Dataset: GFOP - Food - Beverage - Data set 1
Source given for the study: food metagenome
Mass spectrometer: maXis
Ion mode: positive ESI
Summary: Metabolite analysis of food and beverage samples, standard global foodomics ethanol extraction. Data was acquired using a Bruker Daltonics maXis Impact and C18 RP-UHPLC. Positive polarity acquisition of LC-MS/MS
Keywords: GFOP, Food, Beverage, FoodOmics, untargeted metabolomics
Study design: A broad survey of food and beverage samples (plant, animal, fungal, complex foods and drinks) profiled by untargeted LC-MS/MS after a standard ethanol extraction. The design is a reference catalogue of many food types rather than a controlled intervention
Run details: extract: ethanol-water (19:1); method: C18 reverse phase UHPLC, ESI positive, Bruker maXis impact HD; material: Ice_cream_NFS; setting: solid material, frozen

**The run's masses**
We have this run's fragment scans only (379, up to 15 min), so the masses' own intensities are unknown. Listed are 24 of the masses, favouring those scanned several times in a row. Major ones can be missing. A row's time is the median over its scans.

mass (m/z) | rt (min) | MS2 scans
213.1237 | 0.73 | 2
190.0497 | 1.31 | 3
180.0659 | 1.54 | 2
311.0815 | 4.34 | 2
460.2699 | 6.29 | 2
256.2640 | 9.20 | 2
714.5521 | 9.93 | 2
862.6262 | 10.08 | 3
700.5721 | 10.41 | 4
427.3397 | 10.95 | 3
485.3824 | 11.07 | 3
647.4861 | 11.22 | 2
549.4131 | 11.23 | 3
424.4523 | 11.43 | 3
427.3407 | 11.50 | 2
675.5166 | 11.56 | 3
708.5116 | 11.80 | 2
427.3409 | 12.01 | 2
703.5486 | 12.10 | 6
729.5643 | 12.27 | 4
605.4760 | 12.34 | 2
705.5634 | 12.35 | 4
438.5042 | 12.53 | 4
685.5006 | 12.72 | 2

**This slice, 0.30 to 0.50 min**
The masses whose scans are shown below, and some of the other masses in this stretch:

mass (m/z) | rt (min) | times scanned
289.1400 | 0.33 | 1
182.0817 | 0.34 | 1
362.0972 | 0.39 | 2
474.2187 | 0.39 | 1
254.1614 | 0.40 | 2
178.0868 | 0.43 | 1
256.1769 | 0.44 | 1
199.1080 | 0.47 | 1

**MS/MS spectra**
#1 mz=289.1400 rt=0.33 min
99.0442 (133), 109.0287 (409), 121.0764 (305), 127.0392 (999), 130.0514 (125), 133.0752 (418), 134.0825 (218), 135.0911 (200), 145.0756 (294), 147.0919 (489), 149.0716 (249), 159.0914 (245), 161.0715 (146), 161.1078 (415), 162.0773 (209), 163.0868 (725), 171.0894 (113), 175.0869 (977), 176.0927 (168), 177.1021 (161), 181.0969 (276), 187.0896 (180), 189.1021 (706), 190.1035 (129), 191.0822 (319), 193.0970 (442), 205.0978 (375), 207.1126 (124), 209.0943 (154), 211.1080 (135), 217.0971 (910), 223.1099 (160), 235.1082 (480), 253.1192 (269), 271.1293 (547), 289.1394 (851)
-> Likely formula C12H20N2O6 ([M+H]+, ion C12H21N2O6+). Class: Diazines.
Peak assignments: 99.0442: C5H7O2+ (loss of C7H14N2O4); 109.0287: C6H5O2+ (loss of C6H16N2O4); 121.0764: C7H9N2+ (loss of C5H12O6); 127.0392: C6H7O3+ (loss of C6H14N2O3); 134.0825: C5H12NO3+ (loss of C7H9NO3); 135.0911: C8H11N2+ (loss of C4H10O6); 145.0756: C9H9N2+; 147.0919: C9H11N2+; 149.0716: C8H9N2O+; 159.0914: C10H11N2+; 161.0715: C9H9N2O+; 161.1078: C10H13N2+; 162.0773: C6H12NO4+ (loss of C6H9NO2); 163.0868: C9H11N2O+; 175.0869: C10H11N2O+; 177.1021: C10H13N2O+; 181.0969: C9H13N2O2+ (loss of C3H8O4); 189.1021: C11H13N2O+; 191.0822: C10H11N2O2+; 193.0970: C10H13N2O2+; 205.0978: C11H13N2O2+; 207.1126: C11H15N2O2+; 211.1080: C10H15N2O3+ (loss of C2H6O3); 217.0971: C12H13N2O2+; 235.1082: C12H15N2O3+ (loss of 3 H2O); 253.1192: C12H17N2O4+ (loss of 2 H2O); 271.1293: C12H19N2O5+ (loss of H2O); 289.1394: precursor
Possible structures for C12H20N2O6 [M+H]+ (probability): 4-[6-(2,3,4-trihydroxybutyl)pyrazin-2-yl]butane-1,2,3-triol, OCC(O)C(O)Cc1cncc(CC(O)C(O)CO)n1: 0.09; 4-[5-(2,3,4-trihydroxybutyl)pyrazin-2-yl]butane-1,2,3-triol, OCC(O)C(O)Cc1cnc(CC(O)C(O)CO)cn1 (in silico): 0.06; none of these: 0.85

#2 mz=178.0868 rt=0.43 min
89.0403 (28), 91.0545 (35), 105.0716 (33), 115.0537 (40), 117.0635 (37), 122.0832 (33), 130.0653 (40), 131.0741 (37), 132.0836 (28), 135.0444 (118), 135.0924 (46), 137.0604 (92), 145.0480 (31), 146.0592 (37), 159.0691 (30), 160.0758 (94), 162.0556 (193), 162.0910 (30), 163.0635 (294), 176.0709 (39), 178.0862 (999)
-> Ion formula C10H12NO2+; adduct and structure open.
Peak assignments: 91.0545: C7H7+ (loss of C3H5NO2); 115.0537: C9H7+ (loss of CH5NO2); 130.0653: C9H8N+ (loss of CH4O2); 131.0741: C9H9N+•; 135.0444: C8H7O2+ (loss of C2H5N); 137.0604: C8H9O2+ (loss of C2H3N); 159.0691: C10H9NO+•; 160.0758: C10H10NO+ (loss of H2O); 162.0556: C9H8NO2+ (loss of CH4); 163.0635: C9H9NO2+•; 178.0862: precursor

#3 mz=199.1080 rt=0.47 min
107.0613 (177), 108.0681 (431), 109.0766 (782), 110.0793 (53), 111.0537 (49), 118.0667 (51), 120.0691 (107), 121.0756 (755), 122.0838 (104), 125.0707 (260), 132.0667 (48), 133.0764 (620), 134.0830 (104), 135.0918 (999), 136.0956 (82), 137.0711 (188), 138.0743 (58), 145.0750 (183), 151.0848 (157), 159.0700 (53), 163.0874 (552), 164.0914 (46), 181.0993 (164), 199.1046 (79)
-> Likely formula C9H14N2O3 ([M+H]+, ion C9H15N2O3+).
Peak assignments: 107.0613: C6H7N2+ (loss of C3H8O3); 108.0681: C6H8N2+•; 109.0766: C6H9N2+ (loss of C3H6O3); 120.0691: C7H8N2+•; 121.0756: C7H9N2+ (loss of C2H6O3); 122.0838: C7H10N2+•; 125.0707: C6H9N2O+ (loss of C3H6O2); 132.0667: C5H10NO3+ (loss of C4H5N); 133.0764: C8H9N2+; 135.0918: C8H11N2+ (loss of CH2O2 + H2O); 137.0711: C7H9N2O+ (loss of C2H6O2); 163.0874: C9H11N2O+ (loss of 2 H2O)
Possible structures for C9H14N2O3 [M+H]+ (probability): 2-Methyl-3-(2',3',4'-trihydroxybutyl)pyrazine, Cc1nccnc1CC(O)C(O)CO: 0.36; 4-(6-methylpyrazin-2-yl)butane-1,2,3-triol, Cc1cncc(CC(O)C(O)CO)n1: 0.17; none of these: 0.47

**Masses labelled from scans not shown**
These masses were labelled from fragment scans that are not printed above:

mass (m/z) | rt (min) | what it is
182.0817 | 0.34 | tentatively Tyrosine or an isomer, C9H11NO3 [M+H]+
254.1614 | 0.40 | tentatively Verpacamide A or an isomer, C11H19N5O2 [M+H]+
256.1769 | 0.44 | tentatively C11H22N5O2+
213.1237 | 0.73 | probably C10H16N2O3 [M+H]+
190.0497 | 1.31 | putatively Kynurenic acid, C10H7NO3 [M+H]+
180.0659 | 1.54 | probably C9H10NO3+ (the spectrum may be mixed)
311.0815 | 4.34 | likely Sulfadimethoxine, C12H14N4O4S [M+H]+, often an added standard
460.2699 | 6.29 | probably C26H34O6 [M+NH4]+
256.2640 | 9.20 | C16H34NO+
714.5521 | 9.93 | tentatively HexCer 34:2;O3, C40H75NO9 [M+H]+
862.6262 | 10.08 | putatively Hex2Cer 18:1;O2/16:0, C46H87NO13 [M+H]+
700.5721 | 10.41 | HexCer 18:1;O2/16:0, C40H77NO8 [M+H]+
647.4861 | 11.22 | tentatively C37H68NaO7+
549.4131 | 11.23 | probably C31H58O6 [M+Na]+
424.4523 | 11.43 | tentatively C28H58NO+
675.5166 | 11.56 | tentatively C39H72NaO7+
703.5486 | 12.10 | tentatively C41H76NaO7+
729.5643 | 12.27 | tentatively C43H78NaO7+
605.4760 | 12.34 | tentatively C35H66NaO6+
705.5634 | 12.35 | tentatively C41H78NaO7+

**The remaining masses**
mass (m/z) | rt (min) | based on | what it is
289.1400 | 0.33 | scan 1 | probably C12H20N2O6 [M+H]+
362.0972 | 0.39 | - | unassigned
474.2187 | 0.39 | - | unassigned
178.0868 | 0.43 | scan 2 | C10H12NO2+
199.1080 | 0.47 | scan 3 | probably C9H14N2O3 [M+H]+
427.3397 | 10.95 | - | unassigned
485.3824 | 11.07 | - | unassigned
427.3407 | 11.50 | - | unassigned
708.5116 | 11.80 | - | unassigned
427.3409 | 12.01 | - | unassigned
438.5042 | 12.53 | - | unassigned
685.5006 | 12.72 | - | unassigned